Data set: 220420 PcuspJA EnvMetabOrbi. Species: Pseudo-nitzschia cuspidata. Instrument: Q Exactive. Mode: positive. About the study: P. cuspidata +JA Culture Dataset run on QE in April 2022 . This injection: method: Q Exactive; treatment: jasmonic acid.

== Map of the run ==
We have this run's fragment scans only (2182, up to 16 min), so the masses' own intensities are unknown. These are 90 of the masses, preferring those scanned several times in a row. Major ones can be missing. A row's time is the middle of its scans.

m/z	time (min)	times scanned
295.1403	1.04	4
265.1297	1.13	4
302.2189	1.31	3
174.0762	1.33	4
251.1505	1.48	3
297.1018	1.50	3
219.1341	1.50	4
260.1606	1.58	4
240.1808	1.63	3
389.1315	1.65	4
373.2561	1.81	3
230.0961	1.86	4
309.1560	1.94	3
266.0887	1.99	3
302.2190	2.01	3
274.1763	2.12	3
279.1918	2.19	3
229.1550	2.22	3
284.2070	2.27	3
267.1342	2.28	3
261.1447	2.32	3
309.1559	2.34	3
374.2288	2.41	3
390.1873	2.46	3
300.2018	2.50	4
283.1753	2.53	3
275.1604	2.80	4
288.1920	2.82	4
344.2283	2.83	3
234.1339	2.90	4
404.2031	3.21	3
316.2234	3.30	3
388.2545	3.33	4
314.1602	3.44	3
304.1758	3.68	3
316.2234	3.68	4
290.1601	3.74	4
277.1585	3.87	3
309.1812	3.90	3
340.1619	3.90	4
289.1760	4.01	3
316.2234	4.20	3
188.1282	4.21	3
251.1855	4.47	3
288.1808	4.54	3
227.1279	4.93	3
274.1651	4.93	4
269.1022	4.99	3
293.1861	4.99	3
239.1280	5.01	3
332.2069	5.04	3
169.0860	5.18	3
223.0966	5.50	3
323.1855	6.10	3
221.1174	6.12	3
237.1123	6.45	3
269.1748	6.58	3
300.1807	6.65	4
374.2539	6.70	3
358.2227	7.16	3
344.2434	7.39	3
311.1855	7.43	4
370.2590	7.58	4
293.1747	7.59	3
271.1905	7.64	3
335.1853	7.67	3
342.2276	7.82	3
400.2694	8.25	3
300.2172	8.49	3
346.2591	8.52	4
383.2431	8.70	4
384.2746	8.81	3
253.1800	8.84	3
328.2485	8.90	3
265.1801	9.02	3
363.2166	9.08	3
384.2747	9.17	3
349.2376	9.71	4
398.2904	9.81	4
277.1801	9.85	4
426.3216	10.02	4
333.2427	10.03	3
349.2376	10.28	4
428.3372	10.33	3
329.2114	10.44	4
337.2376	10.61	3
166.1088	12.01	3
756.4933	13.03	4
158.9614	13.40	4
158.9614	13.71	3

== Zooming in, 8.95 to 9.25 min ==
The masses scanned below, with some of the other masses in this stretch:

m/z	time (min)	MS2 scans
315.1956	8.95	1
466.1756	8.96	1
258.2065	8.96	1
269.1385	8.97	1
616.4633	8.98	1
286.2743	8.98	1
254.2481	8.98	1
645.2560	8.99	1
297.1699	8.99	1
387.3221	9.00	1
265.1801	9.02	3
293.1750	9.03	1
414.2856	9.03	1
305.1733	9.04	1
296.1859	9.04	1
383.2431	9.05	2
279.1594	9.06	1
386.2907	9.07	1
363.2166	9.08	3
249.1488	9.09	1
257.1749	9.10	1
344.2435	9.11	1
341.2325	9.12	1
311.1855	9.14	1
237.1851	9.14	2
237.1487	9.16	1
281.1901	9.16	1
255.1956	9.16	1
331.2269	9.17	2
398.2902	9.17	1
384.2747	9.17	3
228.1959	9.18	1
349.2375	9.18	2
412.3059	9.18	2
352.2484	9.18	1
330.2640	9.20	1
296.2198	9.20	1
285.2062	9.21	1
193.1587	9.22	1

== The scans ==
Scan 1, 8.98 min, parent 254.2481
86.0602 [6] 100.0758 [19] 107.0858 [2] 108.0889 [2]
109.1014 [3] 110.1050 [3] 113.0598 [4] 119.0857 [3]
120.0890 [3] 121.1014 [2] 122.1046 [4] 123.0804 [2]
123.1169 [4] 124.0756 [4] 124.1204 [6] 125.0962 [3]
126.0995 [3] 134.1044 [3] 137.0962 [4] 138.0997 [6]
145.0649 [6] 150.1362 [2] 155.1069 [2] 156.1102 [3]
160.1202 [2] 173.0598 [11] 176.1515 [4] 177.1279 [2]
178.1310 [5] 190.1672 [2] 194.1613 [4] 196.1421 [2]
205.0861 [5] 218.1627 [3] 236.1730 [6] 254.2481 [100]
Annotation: Tentative composition C16H32NO+. Possibly formed in the source.

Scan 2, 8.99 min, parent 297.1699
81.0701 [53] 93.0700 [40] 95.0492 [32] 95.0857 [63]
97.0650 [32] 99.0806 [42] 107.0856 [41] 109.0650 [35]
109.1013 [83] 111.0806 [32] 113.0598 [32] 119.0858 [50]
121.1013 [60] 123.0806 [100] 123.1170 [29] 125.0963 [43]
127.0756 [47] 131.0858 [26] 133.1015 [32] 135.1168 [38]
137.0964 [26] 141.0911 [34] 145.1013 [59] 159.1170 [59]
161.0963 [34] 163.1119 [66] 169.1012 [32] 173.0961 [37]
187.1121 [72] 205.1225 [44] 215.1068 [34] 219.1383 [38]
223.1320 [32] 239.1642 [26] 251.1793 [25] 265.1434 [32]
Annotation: Ion C16H25O5+, likely [M+H]+ of C16H24O5; structure open. (p = 0.71).
Peaks: 81.0701 C6H9+; 93.0700 C7H9+; 95.0492 C6H7O+; 95.0857 C7H11+; 97.0650 C6H9O+; 99.0806 C6H11O+; 107.0856 C8H11+; 109.0650 C7H9O+; 109.1013 C8H13+; 111.0806 C7H11O+; 113.0598 C6H9O2+; 119.0858 C9H11+; 123.1170 C9H15+; 125.0963 C8H13O+; 127.0756 C7H11O2+; 131.0858 C10H11+; 135.1168 C10H15+; 141.0911 C8H13O2+; 145.1013 C11H13+; 159.1170 C12H15+; 161.0963 C11H13O+; 163.1119 C11H15O+; 169.1012 C13H13+; 187.1121 C13H15O+; 205.1225 C13H17O2+; 215.1068 C14H15O2+; 219.1383 C14H19O2+; 239.1642 C14H23O3+; 265.1434 C15H21O4+

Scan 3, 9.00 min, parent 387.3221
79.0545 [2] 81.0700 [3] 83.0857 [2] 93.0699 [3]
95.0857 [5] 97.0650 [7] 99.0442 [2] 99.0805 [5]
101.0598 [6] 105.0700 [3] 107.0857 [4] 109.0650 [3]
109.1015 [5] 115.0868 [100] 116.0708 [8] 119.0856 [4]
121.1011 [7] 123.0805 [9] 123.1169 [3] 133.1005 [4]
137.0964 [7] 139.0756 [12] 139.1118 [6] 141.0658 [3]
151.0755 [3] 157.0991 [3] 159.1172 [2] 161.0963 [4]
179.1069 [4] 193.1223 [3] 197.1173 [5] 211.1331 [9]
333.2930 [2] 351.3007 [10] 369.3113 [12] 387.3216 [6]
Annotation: [M+H]+ of C21H42N2O4; a weak lead is 3-hydroxyhexadecanoyl ornithine, CCCCCCCCCCCCCC(O)CC(=O)NC(CCCN)C(=O)O or something close to it. (p = 0.57). Likely class: Carboxylic acids and derivatives.
Peaks: 95.0857 C7H11+; 97.0650 C6H9O+; 99.0805 C6H11O+; 101.0598 C5H9O2+; 109.1015 C8H13+; 115.0868 C5H11N2O+; 116.0708 C5H10NO2+; 139.0756 C8H11O2+; 139.1118 C9H15O+; 197.1173 C11H17O3+; 211.1331 C12H19O3+; 351.3007 C21H39N2O2+; 369.3113 C21H41N2O3+; 387.3216 C21H43N2O4+ (precursor)

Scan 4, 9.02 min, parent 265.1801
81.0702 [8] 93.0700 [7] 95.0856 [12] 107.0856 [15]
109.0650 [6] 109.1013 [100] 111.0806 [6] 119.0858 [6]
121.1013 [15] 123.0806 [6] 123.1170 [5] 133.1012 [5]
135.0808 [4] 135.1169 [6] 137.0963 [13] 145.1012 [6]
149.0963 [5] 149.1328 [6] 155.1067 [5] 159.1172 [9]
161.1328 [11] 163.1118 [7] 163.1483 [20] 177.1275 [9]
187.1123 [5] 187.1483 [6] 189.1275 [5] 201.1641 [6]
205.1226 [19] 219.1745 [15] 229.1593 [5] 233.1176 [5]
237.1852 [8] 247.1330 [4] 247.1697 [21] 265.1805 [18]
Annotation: The ion is C16H25O3+. (p = 0.99).
Peaks: 81.0702 C6H9+; 93.0700 C7H9+; 95.0856 C7H11+; 107.0856 C8H11+; 109.0650 C7H9O+; 109.1013 C8H13+; 111.0806 C7H11O+; 119.0858 C9H11+; 123.1170 C9H15+; 135.0808 C9H11O+; 135.1169 C10H15+; 145.1012 C11H13+; 149.0963 C10H13O+; 149.1328 C11H17+; 155.1067 C9H15O2+; 159.1172 C12H15+; 161.1328 C12H17+; 163.1118 C11H15O+; 163.1483 C12H19+; 177.1275 C12H17O+; 187.1123 C13H15O+; 187.1483 C14H19+; 189.1275 C13H17O+; 201.1641 C15H21+; 205.1226 C13H17O2+; 219.1745 C15H23O+; 229.1593 C16H21O+; 237.1852 C15H25O2+; 247.1697 C16H23O2+; 265.1805 C16H25O3+ (precursor)

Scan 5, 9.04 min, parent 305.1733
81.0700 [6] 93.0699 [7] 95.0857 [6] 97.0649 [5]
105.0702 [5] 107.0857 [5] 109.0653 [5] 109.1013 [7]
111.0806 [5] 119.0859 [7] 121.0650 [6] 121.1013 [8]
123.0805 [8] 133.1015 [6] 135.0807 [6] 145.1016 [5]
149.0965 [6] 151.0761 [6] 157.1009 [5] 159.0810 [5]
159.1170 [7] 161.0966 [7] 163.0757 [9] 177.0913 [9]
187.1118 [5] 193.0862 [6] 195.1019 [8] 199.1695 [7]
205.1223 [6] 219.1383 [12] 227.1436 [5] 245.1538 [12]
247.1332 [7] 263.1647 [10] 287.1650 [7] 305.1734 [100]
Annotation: Tentative composition C16H26NaO4+. This ion alone may not settle the call. (p = 0.58).
Peaks: 81.0700 C6H9+; 93.0699 C7H9+; 95.0857 C7H11+; 97.0649 C6H9O+; 105.0702 C8H9+; 107.0857 C8H11+; 109.0653 C7H9O+; 109.1013 C8H13+; 111.0806 C7H11O+; 119.0859 C9H11+; 121.0650 C8H9O+; 135.0807 C9H11O+; 145.1016 C11H13+; 149.0965 C10H13O+; 151.0761 C9H11O2+; 157.1009 C12H13+; 159.0810 C11H11O+; 159.1170 C12H15+; 161.0966 C11H13O+; 163.0757 C10H11O2+; 177.0913 C11H13O2+; 187.1118 C13H15O+; 193.0862 C11H13O3+; 195.1019 C11H15O3+; 199.1695 C12H23O2+; 205.1223 C13H17O2+; 219.1383 C14H19O2+; 227.1436 C16H19O+; 245.1538 C16H21O2+; 263.1647 C16H23O3+; 305.1734 C16H26NaO4+ (precursor)

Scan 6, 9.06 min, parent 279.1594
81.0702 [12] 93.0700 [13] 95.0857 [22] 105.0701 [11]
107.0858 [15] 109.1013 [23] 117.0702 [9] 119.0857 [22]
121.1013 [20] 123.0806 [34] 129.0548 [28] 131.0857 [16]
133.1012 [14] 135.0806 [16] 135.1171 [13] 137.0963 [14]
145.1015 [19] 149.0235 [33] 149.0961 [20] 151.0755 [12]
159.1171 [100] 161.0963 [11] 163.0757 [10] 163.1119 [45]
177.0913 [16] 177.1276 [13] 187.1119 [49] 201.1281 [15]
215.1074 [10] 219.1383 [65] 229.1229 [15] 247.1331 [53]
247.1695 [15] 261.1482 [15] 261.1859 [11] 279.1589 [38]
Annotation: The ion is C16H23O4+. (p = 1.00).
Peaks: 81.0702 C6H9+; 93.0700 C7H9+; 95.0857 C7H11+; 105.0701 C8H9+; 107.0858 C8H11+; 109.1013 C8H13+; 117.0702 C9H9+; 119.0857 C9H11+; 129.0548 C6H9O3+; 131.0857 C10H11+; 135.0806 C9H11O+; 135.1171 C10H15+; 145.1015 C11H13+; 149.0235 C8H5O3+; 149.0961 C10H13O+; 151.0755 C9H11O2+; 159.1171 C12H15+; 161.0963 C11H13O+; 163.0757 C10H11O2+; 163.1119 C11H15O+; 177.0913 C11H13O2+; 177.1276 C12H17O+; 187.1119 C13H15O+; 201.1281 C14H17O+; 215.1074 C14H15O2+; 219.1383 C14H19O2+; 229.1229 C15H17O2+; 247.1331 C15H19O3+; 261.1482 C16H21O3+; 279.1589 C16H23O4+ (precursor)

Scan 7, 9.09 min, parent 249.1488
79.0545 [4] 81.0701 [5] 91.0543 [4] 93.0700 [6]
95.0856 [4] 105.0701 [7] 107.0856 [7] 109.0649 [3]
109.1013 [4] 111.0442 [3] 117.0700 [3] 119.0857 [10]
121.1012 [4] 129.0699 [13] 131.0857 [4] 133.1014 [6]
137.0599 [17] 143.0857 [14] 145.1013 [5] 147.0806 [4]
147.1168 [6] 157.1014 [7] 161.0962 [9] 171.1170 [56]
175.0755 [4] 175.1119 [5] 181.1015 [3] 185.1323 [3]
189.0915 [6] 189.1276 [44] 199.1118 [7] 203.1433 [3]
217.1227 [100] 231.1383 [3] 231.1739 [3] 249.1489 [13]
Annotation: The ion is C15H21O3+. (p = 1.00).
Peaks: 79.0545 C6H7+; 81.0701 C6H9+; 93.0700 C7H9+; 95.0856 C7H11+; 105.0701 C8H9+; 107.0856 C8H11+; 119.0857 C9H11+; 129.0699 C10H9+; 131.0857 C10H11+; 137.0599 C8H9O2+; 143.0857 C11H11+; 145.1013 C11H13+; 147.0806 C10H11O+; 147.1168 C11H15+; 157.1014 C12H13+; 161.0962 C11H13O+; 171.1170 C13H15+; 175.0755 C11H11O2+; 175.1119 C12H15O+; 189.0915 C12H13O2+; 189.1276 C13H17O+; 199.1118 C14H15O+; 217.1227 C14H17O2+; 249.1489 C15H21O3+ (precursor)

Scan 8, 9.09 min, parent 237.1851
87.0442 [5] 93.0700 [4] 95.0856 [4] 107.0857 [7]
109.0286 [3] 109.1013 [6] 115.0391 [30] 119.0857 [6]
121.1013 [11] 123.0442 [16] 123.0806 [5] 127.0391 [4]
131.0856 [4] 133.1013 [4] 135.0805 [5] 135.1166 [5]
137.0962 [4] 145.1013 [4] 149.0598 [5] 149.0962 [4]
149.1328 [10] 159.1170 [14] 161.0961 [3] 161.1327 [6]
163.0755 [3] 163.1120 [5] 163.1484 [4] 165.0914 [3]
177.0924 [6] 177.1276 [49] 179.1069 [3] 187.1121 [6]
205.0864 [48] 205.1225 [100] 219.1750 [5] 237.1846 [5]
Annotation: The ion is C15H25O2+. Some main peaks are unassigned, so the spectrum may be mixed.

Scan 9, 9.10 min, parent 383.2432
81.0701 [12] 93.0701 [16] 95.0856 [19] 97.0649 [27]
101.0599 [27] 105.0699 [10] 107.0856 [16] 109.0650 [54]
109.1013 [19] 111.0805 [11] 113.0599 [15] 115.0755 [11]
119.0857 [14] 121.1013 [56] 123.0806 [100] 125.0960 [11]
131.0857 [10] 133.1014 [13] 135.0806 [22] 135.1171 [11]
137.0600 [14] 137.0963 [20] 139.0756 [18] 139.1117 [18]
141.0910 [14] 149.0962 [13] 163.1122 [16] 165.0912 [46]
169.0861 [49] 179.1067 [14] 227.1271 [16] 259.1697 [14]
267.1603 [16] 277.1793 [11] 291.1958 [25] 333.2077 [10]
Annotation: Ion C21H35O6+, likely [M+H]+ of C21H34O6; structure open. (p = 0.83).
Peaks: 81.0701 C6H9+; 93.0701 C7H9+; 95.0856 C7H11+; 97.0649 C6H9O+; 101.0599 C5H9O2+; 105.0699 C8H9+; 107.0856 C8H11+; 109.0650 C7H9O+; 109.1013 C8H13+; 111.0805 C7H11O+; 113.0599 C6H9O2+; 115.0755 C6H11O2+; 119.0857 C9H11+; 125.0960 C8H13O+; 131.0857 C10H11+; 135.0806 C9H11O+; 135.1171 C10H15+; 137.0600 C8H9O2+; 139.0756 C8H11O2+; 139.1117 C9H15O+; 141.0910 C8H13O2+; 149.0962 C10H13O+; 163.1122 C11H15O+; 165.0912 C10H13O2+; 169.0861 C9H13O3+; 179.1067 C11H15O2+; 227.1271 C12H19O4+; 267.1603 C15H23O4+; 277.1793 C17H25O3+; 291.1958 C18H27O3+

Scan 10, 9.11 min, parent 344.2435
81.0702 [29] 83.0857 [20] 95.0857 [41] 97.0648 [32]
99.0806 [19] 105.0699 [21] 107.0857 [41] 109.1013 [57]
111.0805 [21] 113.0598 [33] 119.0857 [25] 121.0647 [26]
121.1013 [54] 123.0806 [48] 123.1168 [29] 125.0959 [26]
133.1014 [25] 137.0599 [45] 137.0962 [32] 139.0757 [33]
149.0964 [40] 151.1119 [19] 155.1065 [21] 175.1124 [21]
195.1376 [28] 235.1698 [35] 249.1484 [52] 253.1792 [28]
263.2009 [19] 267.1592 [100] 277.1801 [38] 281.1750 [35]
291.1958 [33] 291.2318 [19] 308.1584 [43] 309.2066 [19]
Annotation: Tentative composition C18H34NO5+. (p = 0.80).
Peaks: 81.0702 C6H9+; 83.0857 C6H11+; 95.0857 C7H11+; 97.0648 C6H9O+; 99.0806 C6H11O+; 105.0699 C8H9+; 107.0857 C8H11+; 109.1013 C8H13+; 111.0805 C7H11O+; 113.0598 C6H9O2+; 119.0857 C9H11+; 121.0647 C8H9O+; 123.1168 C9H15+; 125.0959 C8H13O+; 137.0599 C8H9O2+; 139.0757 C8H11O2+; 149.0964 C10H13O+; 151.1119 C10H15O+; 155.1065 C9H15O2+; 175.1124 C12H15O+; 195.1376 C12H19O2+; 235.1698 C15H23O2+; 249.1484 C15H21O3+; 253.1792 C15H25O3+; 263.2009 C17H27O2+; 267.1592 C15H23O4+; 277.1801 C17H25O3+; 281.1750 C16H25O4+; 291.1958 C18H27O3+; 309.2066 C18H29O4+

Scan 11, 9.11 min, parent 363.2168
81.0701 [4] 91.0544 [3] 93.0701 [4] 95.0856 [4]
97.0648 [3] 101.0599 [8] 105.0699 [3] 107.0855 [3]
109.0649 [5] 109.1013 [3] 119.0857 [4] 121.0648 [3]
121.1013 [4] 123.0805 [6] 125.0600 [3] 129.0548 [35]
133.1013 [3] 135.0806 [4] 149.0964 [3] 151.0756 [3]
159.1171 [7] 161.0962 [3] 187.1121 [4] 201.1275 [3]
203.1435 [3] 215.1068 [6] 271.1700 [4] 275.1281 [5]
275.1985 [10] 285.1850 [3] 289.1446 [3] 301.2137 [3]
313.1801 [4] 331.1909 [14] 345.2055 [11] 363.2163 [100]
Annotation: The ion is C21H31O5+. (p = 1.00).
Peaks: 81.0701 C6H9+; 91.0544 C7H7+; 93.0701 C7H9+; 95.0856 C7H11+; 97.0648 C6H9O+; 101.0599 C5H9O2+; 105.0699 C8H9+; 107.0855 C8H11+; 109.0649 C7H9O+; 109.1013 C8H13+; 119.0857 C9H11+; 121.0648 C8H9O+; 125.0600 C7H9O2+; 129.0548 C6H9O3+; 135.0806 C9H11O+; 149.0964 C10H13O+; 151.0756 C9H11O2+; 159.1171 C12H15+; 161.0962 C11H13O+; 187.1121 C13H15O+; 201.1275 C14H17O+; 203.1435 C14H19O+; 215.1068 C14H15O2+; 271.1700 C18H23O2+; 275.1281 C16H19O4+; 285.1850 C19H25O2+; 289.1446 C17H21O4+; 313.1801 C20H25O3+; 331.1909 C20H27O4+; 345.2055 C21H29O4+; 363.2163 C21H31O5+ (precursor)

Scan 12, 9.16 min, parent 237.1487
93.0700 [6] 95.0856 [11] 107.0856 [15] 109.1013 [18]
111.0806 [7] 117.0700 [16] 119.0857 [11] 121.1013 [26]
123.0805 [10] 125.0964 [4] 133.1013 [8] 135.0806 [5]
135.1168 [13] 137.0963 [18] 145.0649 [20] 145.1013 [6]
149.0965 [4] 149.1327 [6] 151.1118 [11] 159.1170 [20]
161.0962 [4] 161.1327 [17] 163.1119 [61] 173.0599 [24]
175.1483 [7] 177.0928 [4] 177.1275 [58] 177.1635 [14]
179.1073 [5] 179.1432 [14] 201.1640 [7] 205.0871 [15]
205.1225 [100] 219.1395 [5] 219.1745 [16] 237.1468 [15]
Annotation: The ion is C14H21O3+. (p = 1.00).
Peaks: 93.0700 C7H9+; 95.0856 C7H11+; 107.0856 C8H11+; 109.1013 C8H13+; 111.0806 C7H11O+; 117.0700 C9H9+; 119.0857 C9H11+; 125.0964 C8H13O+; 135.0806 C9H11O+; 135.1168 C10H15+; 145.1013 C11H13+; 149.0965 C10H13O+; 149.1327 C11H17+; 151.1118 C10H15O+; 159.1170 C12H15+; 161.0962 C11H13O+; 161.1327 C12H17+; 163.1119 C11H15O+; 175.1483 C13H19+; 177.1275 C12H17O+; 179.1073 C11H15O2+; 179.1432 C12H19O+; 205.1225 C13H17O2+; 237.1468 C14H21O3+ (precursor)

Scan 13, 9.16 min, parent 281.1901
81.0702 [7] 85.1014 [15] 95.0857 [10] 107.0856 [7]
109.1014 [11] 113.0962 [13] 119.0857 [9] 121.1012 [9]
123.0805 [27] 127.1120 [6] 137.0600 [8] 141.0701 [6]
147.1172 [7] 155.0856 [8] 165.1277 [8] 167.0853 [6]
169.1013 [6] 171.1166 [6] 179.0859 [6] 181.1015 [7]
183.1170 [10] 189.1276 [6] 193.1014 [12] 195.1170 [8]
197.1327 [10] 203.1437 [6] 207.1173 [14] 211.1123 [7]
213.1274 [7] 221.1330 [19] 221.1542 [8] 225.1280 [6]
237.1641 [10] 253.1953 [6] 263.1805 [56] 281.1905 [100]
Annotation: The ion is C20H25O+. (p = 1.00).
Peaks: 81.0702 C6H9+; 85.1014 C6H13+; 95.0857 C7H11+; 107.0856 C8H11+; 109.1014 C8H13+; 113.0962 C7H13O+; 119.0857 C9H11+; 127.1120 C8H15O+; 141.0701 C11H9+; 147.1172 C11H15+; 155.0856 C12H11+; 165.1277 C11H17O+; 167.0853 C13H11+; 169.1013 C13H13+; 171.1166 C13H15+; 179.0859 C14H11+; 181.1015 C14H13+; 183.1170 C14H15+; 189.1276 C13H17O+; 193.1014 C15H13+; 195.1170 C15H15+; 197.1327 C15H17+; 203.1437 C14H19O+; 207.1173 C16H15+; 211.1123 C15H15O+; 213.1274 C15H17O+; 221.1330 C17H17+; 225.1280 C16H17O+; 237.1641 C18H21+; 253.1953 C19H25+; 263.1805 C20H23+; 281.1905 C20H25O+ (precursor)

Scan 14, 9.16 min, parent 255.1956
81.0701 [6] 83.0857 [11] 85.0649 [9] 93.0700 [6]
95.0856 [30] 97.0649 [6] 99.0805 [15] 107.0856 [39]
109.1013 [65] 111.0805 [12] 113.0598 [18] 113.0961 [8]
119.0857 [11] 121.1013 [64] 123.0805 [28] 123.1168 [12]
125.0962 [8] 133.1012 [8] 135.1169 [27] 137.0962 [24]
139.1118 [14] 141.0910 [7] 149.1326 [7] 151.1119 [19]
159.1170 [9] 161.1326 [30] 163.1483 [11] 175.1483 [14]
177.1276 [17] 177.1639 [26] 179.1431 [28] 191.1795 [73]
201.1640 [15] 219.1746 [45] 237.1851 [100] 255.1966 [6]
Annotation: The ion is C15H27O3+. (p = 1.00).
Peaks: 81.0701 C6H9+; 83.0857 C6H11+; 85.0649 C5H9O+; 93.0700 C7H9+; 95.0856 C7H11+; 97.0649 C6H9O+; 99.0805 C6H11O+; 107.0856 C8H11+; 109.1013 C8H13+; 111.0805 C7H11O+; 113.0598 C6H9O2+; 113.0961 C7H13O+; 119.0857 C9H11+; 123.1168 C9H15+; 125.0962 C8H13O+; 135.1169 C10H15+; 139.1118 C9H15O+; 141.0910 C8H13O2+; 149.1326 C11H17+; 151.1119 C10H15O+; 159.1170 C12H15+; 161.1326 C12H17+; 163.1483 C12H19+; 175.1483 C13H19+; 177.1276 C12H17O+; 177.1639 C13H21+; 179.1431 C12H19O+; 191.1795 C14H23+; 201.1640 C15H21+; 219.1746 C15H23O+; 237.1851 C15H25O2+; 255.1966 C15H27O3+ (precursor)

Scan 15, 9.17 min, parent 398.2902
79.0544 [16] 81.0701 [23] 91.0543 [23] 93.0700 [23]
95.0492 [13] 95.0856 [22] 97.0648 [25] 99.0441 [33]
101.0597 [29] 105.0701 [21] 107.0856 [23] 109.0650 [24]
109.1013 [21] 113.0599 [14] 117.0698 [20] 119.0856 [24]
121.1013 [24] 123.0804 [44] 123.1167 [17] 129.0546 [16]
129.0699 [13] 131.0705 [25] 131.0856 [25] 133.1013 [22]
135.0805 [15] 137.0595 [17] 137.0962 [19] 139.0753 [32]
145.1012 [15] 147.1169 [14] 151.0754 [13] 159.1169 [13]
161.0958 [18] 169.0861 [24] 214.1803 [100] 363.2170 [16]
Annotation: The ion is C22H40NO5+. (p = 0.99).
Peaks: 79.0544 C6H7+; 81.0701 C6H9+; 91.0543 C7H7+; 93.0700 C7H9+; 95.0492 C6H7O+; 95.0856 C7H11+; 97.0648 C6H9O+; 99.0441 C5H7O2+; 101.0597 C5H9O2+; 105.0701 C8H9+; 107.0856 C8H11+; 109.0650 C7H9O+; 109.1013 C8H13+; 113.0599 C6H9O2+; 117.0698 C9H9+; 119.0856 C9H11+; 123.1167 C9H15+; 129.0546 C6H9O3+; 129.0699 C10H9+; 131.0705 C6H11O3+; 131.0856 C10H11+; 135.0805 C9H11O+; 137.0595 C8H9O2+; 139.0753 C8H11O2+; 145.1012 C11H13+; 147.1169 C11H15+; 151.0754 C9H11O2+; 159.1169 C12H15+; 161.0958 C11H13O+; 169.0861 C9H13O3+; 214.1803 C12H24NO2+

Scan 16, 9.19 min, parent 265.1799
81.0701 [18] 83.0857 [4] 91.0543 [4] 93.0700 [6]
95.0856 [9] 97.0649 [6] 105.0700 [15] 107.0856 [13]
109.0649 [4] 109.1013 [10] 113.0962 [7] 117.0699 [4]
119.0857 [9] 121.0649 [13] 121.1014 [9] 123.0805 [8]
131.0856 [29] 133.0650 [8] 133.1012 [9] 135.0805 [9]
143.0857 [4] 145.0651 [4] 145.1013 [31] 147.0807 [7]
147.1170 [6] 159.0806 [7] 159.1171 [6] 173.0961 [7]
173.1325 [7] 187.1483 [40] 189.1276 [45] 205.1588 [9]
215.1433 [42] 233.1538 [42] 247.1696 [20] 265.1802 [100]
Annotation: The ion is C16H25O3+. (p = 1.00).
Peaks: 81.0701 C6H9+; 83.0857 C6H11+; 91.0543 C7H7+; 93.0700 C7H9+; 95.0856 C7H11+; 97.0649 C6H9O+; 105.0700 C8H9+; 107.0856 C8H11+; 109.0649 C7H9O+; 109.1013 C8H13+; 113.0962 C7H13O+; 117.0699 C9H9+; 119.0857 C9H11+; 121.0649 C8H9O+; 131.0856 C10H11+; 133.0650 C9H9O+; 135.0805 C9H11O+; 143.0857 C11H11+; 145.0651 C10H9O+; 145.1013 C11H13+; 147.0807 C10H11O+; 147.1170 C11H15+; 159.1171 C12H15+; 173.1325 C13H17+; 187.1483 C14H19+; 189.1276 C13H17O+; 205.1588 C14H21O+; 215.1433 C15H19O+; 233.1538 C15H21O2+; 247.1696 C16H23O2+; 265.1802 C16H25O3+ (precursor)

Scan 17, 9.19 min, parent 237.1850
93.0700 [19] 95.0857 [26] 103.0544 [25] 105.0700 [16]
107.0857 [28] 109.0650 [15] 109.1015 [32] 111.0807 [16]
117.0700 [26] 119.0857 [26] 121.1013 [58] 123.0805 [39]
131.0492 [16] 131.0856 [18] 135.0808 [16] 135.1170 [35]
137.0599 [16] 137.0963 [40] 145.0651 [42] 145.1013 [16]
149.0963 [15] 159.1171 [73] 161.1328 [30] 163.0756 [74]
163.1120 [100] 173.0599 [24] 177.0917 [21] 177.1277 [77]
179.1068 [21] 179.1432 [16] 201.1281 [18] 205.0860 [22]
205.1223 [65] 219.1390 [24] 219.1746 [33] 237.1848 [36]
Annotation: Ion C15H25O2+, likely [M+H]+ of C15H24O2; structure open. (p = 0.79).
Peaks: 93.0700 C7H9+; 95.0857 C7H11+; 103.0544 C8H7+; 105.0700 C8H9+; 107.0857 C8H11+; 109.0650 C7H9O+; 109.1015 C8H13+; 111.0807 C7H11O+; 117.0700 C9H9+; 119.0857 C9H11+; 135.0808 C9H11O+; 135.1170 C10H15+; 137.0599 C8H9O2+; 149.0963 C10H13O+; 159.1171 C12H15+; 161.1328 C12H17+; 163.1120 C11H15O+; 177.1277 C12H17O+; 179.1068 C11H15O2+; 179.1432 C12H19O+; 219.1746 C15H23O+; 237.1848 C15H25O2+ (precursor)

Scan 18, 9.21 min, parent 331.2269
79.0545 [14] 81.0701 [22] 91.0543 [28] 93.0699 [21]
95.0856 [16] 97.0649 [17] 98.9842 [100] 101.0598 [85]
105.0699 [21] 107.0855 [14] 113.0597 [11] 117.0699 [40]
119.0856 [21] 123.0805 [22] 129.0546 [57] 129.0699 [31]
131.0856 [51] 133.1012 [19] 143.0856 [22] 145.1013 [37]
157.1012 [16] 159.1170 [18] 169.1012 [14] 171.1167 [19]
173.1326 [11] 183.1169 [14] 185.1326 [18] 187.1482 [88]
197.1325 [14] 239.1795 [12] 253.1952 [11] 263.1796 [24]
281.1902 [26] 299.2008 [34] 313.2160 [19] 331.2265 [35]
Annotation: The ion is C21H31O3+. (p = 1.00).
Peaks: 79.0545 C6H7+; 81.0701 C6H9+; 91.0543 C7H7+; 93.0699 C7H9+; 95.0856 C7H11+; 97.0649 C6H9O+; 101.0598 C5H9O2+; 105.0699 C8H9+; 107.0855 C8H11+; 113.0597 C6H9O2+; 117.0699 C9H9+; 119.0856 C9H11+; 129.0546 C6H9O3+; 129.0699 C10H9+; 131.0856 C10H11+; 143.0856 C11H11+; 145.1013 C11H13+; 157.1012 C12H13+; 159.1170 C12H15+; 169.1012 C13H13+; 171.1167 C13H15+; 173.1326 C13H17+; 183.1169 C14H15+; 185.1326 C14H17+; 187.1482 C14H19+; 197.1325 C15H17+; 239.1795 C18H23+; 253.1952 C19H25+; 263.1796 C20H23+; 281.1902 C20H25O+; 299.2008 C20H27O2+; 313.2160 C21H29O2+; 331.2265 C21H31O3+ (precursor)

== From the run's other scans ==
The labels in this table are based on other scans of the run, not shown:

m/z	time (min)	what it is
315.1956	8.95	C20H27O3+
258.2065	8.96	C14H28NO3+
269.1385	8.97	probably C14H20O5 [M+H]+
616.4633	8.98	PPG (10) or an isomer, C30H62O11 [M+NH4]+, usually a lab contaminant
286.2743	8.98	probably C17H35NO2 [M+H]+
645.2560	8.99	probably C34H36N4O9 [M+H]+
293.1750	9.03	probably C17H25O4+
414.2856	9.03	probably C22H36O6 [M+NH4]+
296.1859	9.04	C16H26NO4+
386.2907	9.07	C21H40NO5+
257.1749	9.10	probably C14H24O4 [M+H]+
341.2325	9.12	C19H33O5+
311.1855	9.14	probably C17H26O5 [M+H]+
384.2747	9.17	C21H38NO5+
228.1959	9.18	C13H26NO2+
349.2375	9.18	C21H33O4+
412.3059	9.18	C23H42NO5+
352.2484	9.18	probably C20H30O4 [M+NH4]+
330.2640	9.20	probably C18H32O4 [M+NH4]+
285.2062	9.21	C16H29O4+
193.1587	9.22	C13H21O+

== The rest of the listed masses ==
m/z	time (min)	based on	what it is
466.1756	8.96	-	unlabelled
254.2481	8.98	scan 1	tentatively C16H32NO+
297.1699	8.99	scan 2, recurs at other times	probably C16H24O5 [M+H]+ (perhaps background, or a peak's tail)
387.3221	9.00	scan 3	tentatively 3-hydroxyhexadecanoyl ornithine or an isomer, C21H42N2O4 [M+H]+
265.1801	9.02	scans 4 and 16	C16H25O3+
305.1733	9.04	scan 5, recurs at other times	tentatively C16H26NaO4+ (perhaps background, or a peak's tail)
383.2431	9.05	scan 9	probably C21H34O6 [M+H]+
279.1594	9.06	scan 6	C16H23O4+
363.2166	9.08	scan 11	C21H31O5+
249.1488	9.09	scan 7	C15H21O3+
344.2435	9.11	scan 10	tentatively C18H34NO5+
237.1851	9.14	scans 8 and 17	probably C15H24O2 [M+H]+
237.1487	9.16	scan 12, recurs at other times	C14H21O3+ (perhaps background, or a peak's tail)
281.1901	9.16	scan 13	C20H25O+
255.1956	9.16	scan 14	C15H27O3+
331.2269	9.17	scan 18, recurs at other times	C21H31O3+ (perhaps background, or a peak's tail)
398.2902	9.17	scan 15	C22H40NO5+
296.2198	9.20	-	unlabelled